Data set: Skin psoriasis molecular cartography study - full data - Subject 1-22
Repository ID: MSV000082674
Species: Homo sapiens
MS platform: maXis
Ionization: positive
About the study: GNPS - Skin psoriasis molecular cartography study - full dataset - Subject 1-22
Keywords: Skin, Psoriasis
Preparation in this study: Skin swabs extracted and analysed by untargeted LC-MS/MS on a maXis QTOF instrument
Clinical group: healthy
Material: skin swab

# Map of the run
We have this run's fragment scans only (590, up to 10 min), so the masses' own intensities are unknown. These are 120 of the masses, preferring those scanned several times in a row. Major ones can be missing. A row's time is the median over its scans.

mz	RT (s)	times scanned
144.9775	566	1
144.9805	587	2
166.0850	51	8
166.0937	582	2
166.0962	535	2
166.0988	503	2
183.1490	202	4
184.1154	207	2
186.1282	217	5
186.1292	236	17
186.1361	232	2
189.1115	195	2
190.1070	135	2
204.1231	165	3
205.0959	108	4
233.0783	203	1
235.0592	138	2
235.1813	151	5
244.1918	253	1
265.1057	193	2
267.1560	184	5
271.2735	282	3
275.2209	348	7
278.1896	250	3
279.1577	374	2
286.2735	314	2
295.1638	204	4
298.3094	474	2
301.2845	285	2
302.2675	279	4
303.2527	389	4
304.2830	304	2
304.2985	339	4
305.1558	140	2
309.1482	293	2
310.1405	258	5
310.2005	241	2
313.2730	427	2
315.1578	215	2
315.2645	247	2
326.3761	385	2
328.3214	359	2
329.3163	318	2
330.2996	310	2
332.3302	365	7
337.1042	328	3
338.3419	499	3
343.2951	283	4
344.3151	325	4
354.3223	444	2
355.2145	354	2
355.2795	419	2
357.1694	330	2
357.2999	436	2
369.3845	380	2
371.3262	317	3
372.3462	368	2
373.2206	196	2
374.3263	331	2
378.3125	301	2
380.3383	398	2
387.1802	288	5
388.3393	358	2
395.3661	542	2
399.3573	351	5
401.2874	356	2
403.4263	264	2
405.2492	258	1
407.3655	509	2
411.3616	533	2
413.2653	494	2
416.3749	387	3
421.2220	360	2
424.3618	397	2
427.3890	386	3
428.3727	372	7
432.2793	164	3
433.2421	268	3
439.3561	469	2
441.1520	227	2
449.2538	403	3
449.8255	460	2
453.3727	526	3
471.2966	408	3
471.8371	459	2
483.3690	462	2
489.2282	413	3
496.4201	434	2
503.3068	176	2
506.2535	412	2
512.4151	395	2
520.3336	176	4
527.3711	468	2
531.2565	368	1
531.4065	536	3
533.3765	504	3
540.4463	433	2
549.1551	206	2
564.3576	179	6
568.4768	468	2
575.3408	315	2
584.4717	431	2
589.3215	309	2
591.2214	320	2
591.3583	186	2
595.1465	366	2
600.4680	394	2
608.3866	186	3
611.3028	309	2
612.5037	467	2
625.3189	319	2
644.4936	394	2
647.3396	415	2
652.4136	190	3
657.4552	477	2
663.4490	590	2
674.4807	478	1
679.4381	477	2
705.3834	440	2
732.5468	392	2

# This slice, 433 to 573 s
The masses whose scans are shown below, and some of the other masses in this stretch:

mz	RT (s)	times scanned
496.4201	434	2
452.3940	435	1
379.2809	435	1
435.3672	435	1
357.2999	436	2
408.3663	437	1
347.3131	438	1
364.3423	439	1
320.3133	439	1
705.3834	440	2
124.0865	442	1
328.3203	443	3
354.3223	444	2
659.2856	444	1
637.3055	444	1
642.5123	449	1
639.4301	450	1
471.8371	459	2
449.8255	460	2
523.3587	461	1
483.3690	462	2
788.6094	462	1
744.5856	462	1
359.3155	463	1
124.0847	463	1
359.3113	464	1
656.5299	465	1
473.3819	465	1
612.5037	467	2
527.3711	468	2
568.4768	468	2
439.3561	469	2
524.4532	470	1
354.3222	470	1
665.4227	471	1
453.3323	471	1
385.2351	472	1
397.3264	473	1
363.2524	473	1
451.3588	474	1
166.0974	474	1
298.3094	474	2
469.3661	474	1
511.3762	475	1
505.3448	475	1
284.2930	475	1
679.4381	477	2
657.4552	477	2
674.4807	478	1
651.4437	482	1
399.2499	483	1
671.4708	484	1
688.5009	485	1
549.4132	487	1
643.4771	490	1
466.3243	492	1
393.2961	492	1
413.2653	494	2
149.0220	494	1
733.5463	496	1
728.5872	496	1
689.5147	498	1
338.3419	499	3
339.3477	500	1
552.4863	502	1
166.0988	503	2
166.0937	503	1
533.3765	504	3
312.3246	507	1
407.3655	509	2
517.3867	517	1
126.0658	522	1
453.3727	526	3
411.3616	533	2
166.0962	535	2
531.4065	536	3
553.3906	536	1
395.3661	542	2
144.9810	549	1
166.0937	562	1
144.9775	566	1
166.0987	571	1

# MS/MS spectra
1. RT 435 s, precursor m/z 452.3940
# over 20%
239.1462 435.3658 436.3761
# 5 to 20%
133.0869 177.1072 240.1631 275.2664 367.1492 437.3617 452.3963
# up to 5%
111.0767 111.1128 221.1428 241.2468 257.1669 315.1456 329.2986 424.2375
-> Ion formula probably C24H54NO6+. Another ion of the same compound would help confirm this.
Peaks:
  m/z 435.3658 C24H51O6+
  m/z 452.3963 C24H54NO6+ precursor

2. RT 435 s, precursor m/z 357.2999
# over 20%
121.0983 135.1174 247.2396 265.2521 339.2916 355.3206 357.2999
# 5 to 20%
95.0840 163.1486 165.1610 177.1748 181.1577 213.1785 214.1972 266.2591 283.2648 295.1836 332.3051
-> Ion C21H41O4+, likely [M+H]+ of C21H40O4; structure open. Likely class: Glycerolipids.
Peaks:
  m/z 135.1174 C10H15+
  m/z 163.1486 C12H19+
  m/z 181.1577 C12H21O+
  m/z 265.2521 C18H33O+
  m/z 283.2648 C18H35O2+
  m/z 339.2916 C21H39O3+
  m/z 357.2999 C21H41O4+ precursor

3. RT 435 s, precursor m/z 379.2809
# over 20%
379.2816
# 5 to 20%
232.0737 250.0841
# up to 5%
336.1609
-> Comes out with scan 2, and together they fit one molecule, C21H40O4, as [M+H]+ there and [M+Na]+ here. The ion is then C21H40NaO4+.

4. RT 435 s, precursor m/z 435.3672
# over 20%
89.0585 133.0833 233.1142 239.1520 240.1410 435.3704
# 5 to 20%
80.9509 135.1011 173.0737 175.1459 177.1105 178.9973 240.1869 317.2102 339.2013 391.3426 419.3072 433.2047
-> Ion formula probably C24H51O6+. Much of the strong signal is not assigned to this ion.

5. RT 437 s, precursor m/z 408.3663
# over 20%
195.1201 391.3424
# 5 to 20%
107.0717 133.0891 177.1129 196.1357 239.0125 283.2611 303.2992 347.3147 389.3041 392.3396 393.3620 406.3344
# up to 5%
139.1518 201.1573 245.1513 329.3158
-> Ion C22H50NO5+, likely [M+NH4]+ of C22H46O5; structure open. This scan alone may not settle the call.
Peaks:
  m/z 347.3147 C20H43O4+
  m/z 391.3424 C22H47O5+
  m/z 392.3396 C21H46NO5+
Ranked candidates for C22H46O5 [M+NH4]+:
  2-[2-[2-(2-tetradecoxyethoxy)ethoxy]ethoxy]ethanol, CCCCCCCCCCCCCCOCCOCCOCCOCCO (0.33)
  other (0.67)

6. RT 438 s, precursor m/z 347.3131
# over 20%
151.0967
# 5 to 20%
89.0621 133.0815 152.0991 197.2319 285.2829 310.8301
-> Tentatively 2-[2-(2-tetradecoxyethoxy)ethoxy]ethanol, CCCCCCCCCCCCCCOCCOCCOCCO or a related isomer (C20H42O4, [M+H]+). This scan alone may not settle the call.
Peaks:
  m/z 151.0967 C6H15O4+

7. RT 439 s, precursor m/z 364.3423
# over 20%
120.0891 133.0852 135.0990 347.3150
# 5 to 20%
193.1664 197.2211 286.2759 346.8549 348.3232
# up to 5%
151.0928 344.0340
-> Elutes with scan 6, and together they fit one molecule, C20H42O4, as [M+H]+ there and [M+NH4]+ here. The ion is then C20H46NO4+.
Peaks:
  m/z 286.2759 C17H36NO2+
  m/z 347.3150 C20H43O4+
Ranked candidates for C20H42O4 [M+NH4]+:
  2-[2-(2-tetradecoxyethoxy)ethoxy]ethanol, CCCCCCCCCCCCCCOCCOCCOCCO (0.36)
  CC(C)CCCCCCCCCCCOCCOCCOCCO (in silico) (0.03)
  other (0.61)

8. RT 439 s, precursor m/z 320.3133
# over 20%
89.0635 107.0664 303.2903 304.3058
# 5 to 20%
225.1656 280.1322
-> Ion formula probably C18H42NO3+. This scan alone may not settle the call.

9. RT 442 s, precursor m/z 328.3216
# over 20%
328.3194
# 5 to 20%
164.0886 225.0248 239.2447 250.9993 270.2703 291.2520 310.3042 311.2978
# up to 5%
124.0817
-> Composition C20H42NO2+; not identified further.

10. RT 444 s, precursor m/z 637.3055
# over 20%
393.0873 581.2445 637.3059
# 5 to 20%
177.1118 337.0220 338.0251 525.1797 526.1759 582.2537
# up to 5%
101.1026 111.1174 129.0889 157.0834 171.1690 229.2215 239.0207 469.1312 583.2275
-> Ion formula probably C23H46N6NaO13+. This scan alone may not settle the call.
Peaks:
  m/z 111.1174 C8H15+
  m/z 525.1797 C15H30N6NaO13+
  m/z 637.3059 C23H46N6NaO13+ precursor
Ranked candidates for C23H46N6O13 [M+Na]+:
  Neomycin, NCC1OC(OC2C(CO)OC(OC3C(O)C(N)CC(N)C3OC3OC(CN)C(O)C(O)C3N)C2O)C(N)C(O)C1O (0.14)
  other (0.86)

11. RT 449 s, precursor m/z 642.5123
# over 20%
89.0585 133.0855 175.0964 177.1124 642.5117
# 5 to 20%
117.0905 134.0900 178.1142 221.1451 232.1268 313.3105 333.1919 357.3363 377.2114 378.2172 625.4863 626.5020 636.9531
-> Ion formula probably C33H72NO10+.
Peaks:
  m/z 89.0585 C4H9O2+
  m/z 117.0905 C6H13O2+
  m/z 133.0855 C6H13O3+
  m/z 175.0964 C8H15O4+
  m/z 177.1124 C8H17O4+
  m/z 313.3105 C20H41O2+
  m/z 333.1919 C16H29O7+
  m/z 625.4863 C33H69O10+
  m/z 642.5117 C33H72NO10+ precursor
Ranked candidates for C33H68O10 [M+NH4]+:
  CCCCCCCCCCCCCCCOCCOCCOCCOCCOCCOCCOCCOCCOCCO (0.15)
  other (0.85)

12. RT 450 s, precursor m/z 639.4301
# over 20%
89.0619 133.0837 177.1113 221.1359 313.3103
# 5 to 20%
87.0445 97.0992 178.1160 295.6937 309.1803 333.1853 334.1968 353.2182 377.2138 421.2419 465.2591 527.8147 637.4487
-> Low-mass fragments fit 87.0445 C4H7O2+.

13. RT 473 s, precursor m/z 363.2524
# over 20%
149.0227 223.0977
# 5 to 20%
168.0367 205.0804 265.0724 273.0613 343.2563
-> Composition C22H35O4+; not identified further. Likely class: Benzene and substituted derivatives.
Peaks:
  m/z 149.0227 C8H5O3+
  m/z 223.0977 C12H15O4+
Ranked candidates for C22H34O4 [M+H]+:
  Butyl decyl phthalate, CCCCCCCCCCOC(=O)c1ccccc1C(=O)OCCCC (0.19)
  Diheptyl phthalate, CCCCCCCOC(=O)c1ccccc1C(=O)OCCCCCCC (0.04)
  CCCCC(CCC(C)C)OC(=O)c1ccccc1C(=O)OCC(C)C (0.04)
  Diisoheptyl phthalate, CC(C)CCCCOC(=O)c1ccccc1C(=O)OCCCCC(C)C (0.03)
  other (0.70)

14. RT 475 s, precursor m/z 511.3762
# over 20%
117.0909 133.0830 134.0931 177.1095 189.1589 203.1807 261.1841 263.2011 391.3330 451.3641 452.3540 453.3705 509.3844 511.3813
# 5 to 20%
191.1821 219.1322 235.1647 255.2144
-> Composition C33H51O4+; not identified further. This scan alone may not settle the call. Much of the strong signal is not assigned to this ion.

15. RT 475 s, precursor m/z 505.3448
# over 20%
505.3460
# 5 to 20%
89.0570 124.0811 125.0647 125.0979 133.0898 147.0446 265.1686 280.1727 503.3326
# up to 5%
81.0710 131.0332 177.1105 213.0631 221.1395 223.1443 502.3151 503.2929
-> Low-mass fragments fit 81.0710 C6H9+.

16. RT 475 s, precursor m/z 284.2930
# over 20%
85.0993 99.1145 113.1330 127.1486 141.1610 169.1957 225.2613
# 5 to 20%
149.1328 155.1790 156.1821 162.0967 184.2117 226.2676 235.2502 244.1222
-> Composition C18H38NO+; not identified further. This scan alone may not settle the call. Much of the strong signal is not assigned to this ion.

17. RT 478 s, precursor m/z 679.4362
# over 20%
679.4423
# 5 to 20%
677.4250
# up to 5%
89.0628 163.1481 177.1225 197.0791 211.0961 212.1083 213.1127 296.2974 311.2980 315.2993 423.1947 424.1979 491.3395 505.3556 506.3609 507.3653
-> Composition C36H64NaO10+; not identified further. This scan alone may not settle the call.
Peaks:
  m/z 163.1481 C12H19+
  m/z 211.0961 C11H15O4+
  m/z 213.1127 C11H17O4+
  m/z 491.3395 C29H47O6+
  m/z 505.3556 C30H49O6+
  m/z 679.4423 C36H64NaO10+ precursor

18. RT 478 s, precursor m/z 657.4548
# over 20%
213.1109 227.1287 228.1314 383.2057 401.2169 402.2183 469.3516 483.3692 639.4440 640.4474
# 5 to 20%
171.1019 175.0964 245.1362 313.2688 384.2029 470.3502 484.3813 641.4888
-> Ion formula probably C36H65O10+.
Peaks:
  m/z 171.1019 C9H15O3+
  m/z 175.0964 C8H15O4+
  m/z 213.1109 C11H17O4+
  m/z 227.1287 C12H19O4+
  m/z 245.1362 C12H21O5+
  m/z 383.2057 C20H31O7+
  m/z 401.2169 C20H33O8+
  m/z 469.3516 C27H49O6+
  m/z 483.3692 C28H51O6+
  m/z 639.4440 C36H63O9+

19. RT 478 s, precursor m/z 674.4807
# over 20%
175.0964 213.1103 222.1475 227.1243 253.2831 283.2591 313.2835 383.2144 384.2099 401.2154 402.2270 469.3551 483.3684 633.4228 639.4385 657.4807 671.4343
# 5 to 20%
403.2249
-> Ion formula probably C36H68NO10+. Likely class: Glycerolipids. This scan alone may not settle the call.
Peaks:
  m/z 175.0964 C8H15O4+
  m/z 213.1103 C11H17O4+
  m/z 222.1475 C13H20NO2+
  m/z 401.2154 C20H33O8+
  m/z 402.2270 C20H34O8+•
  m/z 469.3551 C27H49O6+
  m/z 483.3684 C28H51O6+
  m/z 657.4807 C36H67NO9+•

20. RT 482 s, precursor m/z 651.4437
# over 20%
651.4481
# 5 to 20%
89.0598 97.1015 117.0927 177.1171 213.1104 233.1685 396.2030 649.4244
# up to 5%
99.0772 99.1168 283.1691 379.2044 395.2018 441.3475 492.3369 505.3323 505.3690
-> Ion formula probably C35H64NaO9+. Another ion of the same compound would help confirm this.

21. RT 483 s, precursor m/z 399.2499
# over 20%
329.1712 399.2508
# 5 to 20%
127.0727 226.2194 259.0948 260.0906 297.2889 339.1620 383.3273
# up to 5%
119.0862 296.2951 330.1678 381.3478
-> Ion formula probably C23H36NaO4+. This scan alone may not settle the call.
Peaks:
  m/z 119.0862 C9H11+
  m/z 127.0727 C5H12NaO2+
  m/z 259.0948 C13H16NaO4+
  m/z 329.1712 C18H26NaO4+
  m/z 399.2508 C23H36NaO4+ precursor
Ranked candidates for C23H36O4 [M+Na]+:
  2-O-decyl 1-O-pentyl benzene-1,2-dicarboxylate, CCCCCCCCCCOC(=O)c1ccccc1C(=O)OCCCCC (0.11)
  CC(C)CCCCCCCOC(=O)c1ccccc1C(=O)OCCC(C)C (0.07)
  2-O-decan-2-yl 1-O-pentyl benzene-1,2-dicarboxylate, CCCCCCCCC(C)OC(=O)c1ccccc1C(=O)OCCCCC (0.04)
  1-O-decyl 2-O-(2-methylbutyl) benzene-1,2-dicarboxylate, CCCCCCCCCCOC(=O)c1ccccc1C(=O)OCC(C)CC (0.04)
  1-O-decyl 2-O-(3-methylbutyl) benzene-1,2-dicarboxylate, CCCCCCCCCCOC(=O)c1ccccc1C(=O)OCCC(C)C (0.03)
  other (0.71)

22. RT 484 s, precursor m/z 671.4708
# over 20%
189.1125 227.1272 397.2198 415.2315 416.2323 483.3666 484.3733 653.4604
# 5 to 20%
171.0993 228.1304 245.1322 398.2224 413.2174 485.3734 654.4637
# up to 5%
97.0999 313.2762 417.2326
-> Ion formula probably C37H67O10+.
Peaks:
  m/z 97.0999 C7H13+
  m/z 189.1125 C9H17O4+
  m/z 227.1272 C12H19O4+
  m/z 245.1322 C19H17+
  m/z 397.2198 C21H33O7+
  m/z 413.2174 C21H33O8+
  m/z 415.2315 C21H35O8+
  m/z 483.3666 C28H51O6+
  m/z 653.4604 C37H65O9+

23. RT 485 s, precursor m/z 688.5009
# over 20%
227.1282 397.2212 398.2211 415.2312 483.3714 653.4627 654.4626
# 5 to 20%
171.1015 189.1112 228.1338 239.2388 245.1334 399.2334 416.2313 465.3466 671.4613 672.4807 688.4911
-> Ion formula probably C37H70NO10+.
Peaks:
  m/z 171.1015 C9H15O3+
  m/z 189.1112 C9H17O4+
  m/z 227.1282 C12H19O4+
  m/z 245.1334 C19H17+
  m/z 415.2312 C21H35O8+
  m/z 653.4627 C37H65O9+
  m/z 672.4807 C37H68O10+•
  m/z 688.4911 C37H70NO10+ precursor

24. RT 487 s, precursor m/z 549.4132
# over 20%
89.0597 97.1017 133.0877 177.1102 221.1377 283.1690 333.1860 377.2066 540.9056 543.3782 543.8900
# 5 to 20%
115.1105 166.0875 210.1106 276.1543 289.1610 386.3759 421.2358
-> Ion formula probably C33H57O6+. This scan alone may not settle the call. Much of the strong signal is not assigned to this ion.

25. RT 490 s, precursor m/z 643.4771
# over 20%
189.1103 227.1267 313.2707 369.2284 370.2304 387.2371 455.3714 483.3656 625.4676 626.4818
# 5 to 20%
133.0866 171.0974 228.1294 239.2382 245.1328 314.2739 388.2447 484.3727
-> Ion formula probably C36H67O9+.
Peaks:
  m/z 227.1267 C12H19O4+
  m/z 239.2382 C16H31O+
  m/z 245.1328 C19H17+
  m/z 369.2284 C20H33O6+
  m/z 387.2371 C20H35O7+
  m/z 455.3714 C27H51O5+
  m/z 483.3656 C28H51O6+
  m/z 625.4676 C36H65O8+

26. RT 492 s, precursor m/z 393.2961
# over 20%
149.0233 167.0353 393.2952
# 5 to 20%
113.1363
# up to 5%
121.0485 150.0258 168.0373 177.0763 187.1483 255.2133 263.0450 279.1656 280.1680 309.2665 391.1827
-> Composition C22H42NaO4+; not identified further. This scan alone may not settle the call.

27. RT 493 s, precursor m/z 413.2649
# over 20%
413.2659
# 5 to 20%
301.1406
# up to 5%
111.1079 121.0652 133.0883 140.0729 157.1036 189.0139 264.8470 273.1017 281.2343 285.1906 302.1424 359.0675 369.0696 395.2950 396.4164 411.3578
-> Tentatively Diisooctyl phthalate, CC(C)CCCCCOC(=O)c1ccccc1C(=O)OCCCCCC(C)C or a related isomer (C24H38O4, [M+Na]+).

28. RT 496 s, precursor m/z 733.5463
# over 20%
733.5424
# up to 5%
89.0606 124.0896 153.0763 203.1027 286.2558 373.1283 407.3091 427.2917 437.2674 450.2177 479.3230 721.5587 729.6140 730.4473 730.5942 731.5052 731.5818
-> Ion formula probably C38H78NaO11+. Another ion of the same compound would help confirm this.

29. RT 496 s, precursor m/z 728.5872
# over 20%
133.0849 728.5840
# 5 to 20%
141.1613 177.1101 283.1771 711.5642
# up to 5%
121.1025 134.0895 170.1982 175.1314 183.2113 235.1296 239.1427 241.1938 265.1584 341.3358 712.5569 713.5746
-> Ion formula probably C38H82NO11+.
Peaks:
  m/z 175.1314 C9H19O3+
  m/z 183.2113 C13H27+
  m/z 239.1427 C17H19O+
  m/z 241.1938 C18H25+
  m/z 265.1584 C19H21O+
  m/z 711.5642 C38H79O11+
  m/z 712.5569 C37H78NO11+
  m/z 728.5840 C38H82NO11+ precursor

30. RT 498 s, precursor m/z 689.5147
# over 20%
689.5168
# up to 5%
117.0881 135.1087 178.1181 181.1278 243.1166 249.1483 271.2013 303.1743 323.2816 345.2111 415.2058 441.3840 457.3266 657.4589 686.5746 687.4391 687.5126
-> Ion formula probably C36H74NaO10+. Another ion of the same compound would help confirm this.

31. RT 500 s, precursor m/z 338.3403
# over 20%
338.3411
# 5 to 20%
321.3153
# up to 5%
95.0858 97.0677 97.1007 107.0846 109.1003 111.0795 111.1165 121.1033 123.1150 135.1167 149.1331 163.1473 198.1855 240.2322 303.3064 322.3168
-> Tentatively the lipid FA 22:1 amide (C22H43NO, [M+H]+).
Peaks:
  m/z 95.0858 C7H11+
  m/z 97.1007 C7H13+
  m/z 107.0846 C8H11+
  m/z 109.1003 C8H13+
  m/z 111.0795 C7H11O+
  m/z 111.1165 C8H15+
  m/z 135.1167 C10H15+
  m/z 149.1331 C11H17+
  m/z 163.1473 C12H19+
  m/z 198.1855 C12H24NO+
  m/z 240.2322 C15H30NO+
  m/z 303.3064 C22H39+
  m/z 321.3153 C22H41O+
  m/z 338.3411 C22H44NO+ precursor

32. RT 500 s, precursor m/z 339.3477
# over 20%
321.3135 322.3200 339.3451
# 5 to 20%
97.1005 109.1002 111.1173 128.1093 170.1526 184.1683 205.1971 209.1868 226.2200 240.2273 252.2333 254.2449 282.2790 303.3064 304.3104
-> Probably FA 22:1 amide, C22H43NO, as [M+H]+. The selected precursor is its M+1 isotope peak.

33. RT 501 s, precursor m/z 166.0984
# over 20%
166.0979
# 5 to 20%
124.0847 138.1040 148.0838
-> Ion formula probably C8H12N3O+. This scan alone may not settle the call.

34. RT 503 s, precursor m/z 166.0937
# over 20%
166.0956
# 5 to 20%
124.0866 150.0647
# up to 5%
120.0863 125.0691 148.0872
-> Ion formula probably C6H13N3NaO+. This scan alone may not settle the call.
Peaks:
  m/z 124.0866 C6H10N3+
  m/z 125.0691 C4H10N2NaO+
  m/z 150.0647 C5H9N3NaO+
  m/z 166.0956 C6H13N3NaO+ precursor

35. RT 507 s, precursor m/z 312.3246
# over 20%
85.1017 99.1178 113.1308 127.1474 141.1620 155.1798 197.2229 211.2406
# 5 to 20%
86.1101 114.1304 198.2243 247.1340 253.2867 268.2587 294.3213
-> Ion formula probably C20H42NO+. This scan alone may not settle the call.
Peaks:
  m/z 85.1017 C6H13+
  m/z 99.1178 C7H15+
  m/z 127.1474 C9H19+
  m/z 155.1798 C11H23+
  m/z 211.2406 C15H31+
  m/z 253.2867 C18H37+

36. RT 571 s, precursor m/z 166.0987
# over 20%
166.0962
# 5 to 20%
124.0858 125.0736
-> Composition C8H12N3O+; not identified further. Likely class: Organonitrogen compounds.
Peaks:
  m/z 124.0858 C6H10N3+
  m/z 166.0962 C8H12N3O+ precursor

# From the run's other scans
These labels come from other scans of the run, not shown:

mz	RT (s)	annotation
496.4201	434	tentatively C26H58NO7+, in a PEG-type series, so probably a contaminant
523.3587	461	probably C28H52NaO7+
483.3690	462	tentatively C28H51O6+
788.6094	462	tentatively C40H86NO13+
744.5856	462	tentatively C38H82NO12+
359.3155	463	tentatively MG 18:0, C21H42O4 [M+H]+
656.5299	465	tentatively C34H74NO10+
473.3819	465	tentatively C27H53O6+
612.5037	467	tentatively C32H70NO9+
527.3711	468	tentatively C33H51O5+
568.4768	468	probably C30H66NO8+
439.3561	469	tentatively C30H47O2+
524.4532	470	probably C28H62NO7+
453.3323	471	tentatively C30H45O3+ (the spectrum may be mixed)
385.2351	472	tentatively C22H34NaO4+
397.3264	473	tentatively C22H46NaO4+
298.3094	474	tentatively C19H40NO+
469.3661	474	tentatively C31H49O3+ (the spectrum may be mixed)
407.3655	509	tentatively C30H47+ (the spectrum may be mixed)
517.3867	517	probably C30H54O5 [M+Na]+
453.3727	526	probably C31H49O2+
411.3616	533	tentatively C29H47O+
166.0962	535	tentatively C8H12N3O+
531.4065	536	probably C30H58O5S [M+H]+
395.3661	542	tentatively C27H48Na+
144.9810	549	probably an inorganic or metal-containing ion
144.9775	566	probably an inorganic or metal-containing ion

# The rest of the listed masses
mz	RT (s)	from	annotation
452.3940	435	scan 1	tentatively C24H54NO6+, in a PEG-type series, so probably a contaminant
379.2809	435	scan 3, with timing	probably [M+Na]+ of the molecule that gives 357.2999 (C21H40O4)
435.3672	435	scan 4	tentatively C24H51O6+ (the spectrum may be mixed)
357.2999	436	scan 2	probably C21H40O4 [M+H]+
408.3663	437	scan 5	probably C22H46O5 [M+NH4]+, in a PEG-type series, so probably a contaminant
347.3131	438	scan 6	tentatively 2-[2-(2-tetradecoxyethoxy)ethoxy]ethanol or an isomer, C20H42O4 [M+H]+, usually a lab contaminant
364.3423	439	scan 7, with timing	probably [M+NH4]+ of the molecule that gives 347.3131 (tentatively 2-[2-(2-tetradecoxyethoxy)ethoxy]ethanol or an isomer), usually a lab contaminant
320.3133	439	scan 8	tentatively C18H42NO3+
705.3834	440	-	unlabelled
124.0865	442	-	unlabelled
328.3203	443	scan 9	probably C20H42NO2+
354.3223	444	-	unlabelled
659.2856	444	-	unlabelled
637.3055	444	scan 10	tentatively C23H46N6NaO13+
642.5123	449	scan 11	tentatively C33H72NO10+
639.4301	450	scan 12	unlabelled
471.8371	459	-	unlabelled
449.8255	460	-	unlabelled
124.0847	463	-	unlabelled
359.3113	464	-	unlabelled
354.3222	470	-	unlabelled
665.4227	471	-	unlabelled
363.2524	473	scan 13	C22H35O4+
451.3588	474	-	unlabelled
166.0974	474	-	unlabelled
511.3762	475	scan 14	probably C33H51O4+ (the spectrum may be mixed)
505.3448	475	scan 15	unlabelled
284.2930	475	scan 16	probably C18H38NO+ (the spectrum may be mixed)
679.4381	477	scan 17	probably C36H64NaO10+
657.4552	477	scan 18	tentatively C36H65O10+
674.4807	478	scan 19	tentatively C36H68NO10+
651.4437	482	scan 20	tentatively C35H64NaO9+
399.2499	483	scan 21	tentatively C23H36NaO4+
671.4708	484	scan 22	tentatively C37H67O10+
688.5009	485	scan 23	tentatively C37H70NO10+
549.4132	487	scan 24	tentatively C33H57O6+ (the spectrum may be mixed)
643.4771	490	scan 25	tentatively C36H67O9+
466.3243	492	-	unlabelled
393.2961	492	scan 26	probably C22H42NaO4+
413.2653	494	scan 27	tentatively Diisooctyl phthalate or an isomer, C24H38O4 [M+Na]+, usually a lab contaminant
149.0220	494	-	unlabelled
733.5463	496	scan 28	tentatively C38H78NaO11+
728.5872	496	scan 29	tentatively C38H82NO11+
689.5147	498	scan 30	tentatively C36H74NaO10+
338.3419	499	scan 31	tentatively FA 22:1 amide, C22H43NO [M+H]+, usually a lab contaminant
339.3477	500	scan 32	perhaps an isotope peak of C22H44NO+
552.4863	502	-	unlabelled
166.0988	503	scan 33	tentatively C8H12N3O+
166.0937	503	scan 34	tentatively C6H13N3NaO+
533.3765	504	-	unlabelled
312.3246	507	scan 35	tentatively C20H42NO+
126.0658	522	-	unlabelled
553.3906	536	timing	probably [M+Na]+ of the molecule that gives 531.4065 (C30H58O5S)
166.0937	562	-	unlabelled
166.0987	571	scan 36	C8H12N3O+

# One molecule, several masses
- At 436 s, 2 masses probably come from one molecule, C21H40O4: 357.2999 [M+H]+ and 379.2809 [M+Na]+.
- At 438 s, 2 masses probably come from one molecule, tentatively 2-[2-(2-tetradecoxyethoxy)ethoxy]ethanol or an isomer (C20H42O4), usually a lab contaminant: 347.3131 [M+H]+ and 364.3423 [M+NH4]+.
- At 536 s, 2 masses probably come from one molecule, C30H58O5S: 531.4065 [M+H]+ and 553.3906 [M+Na]+.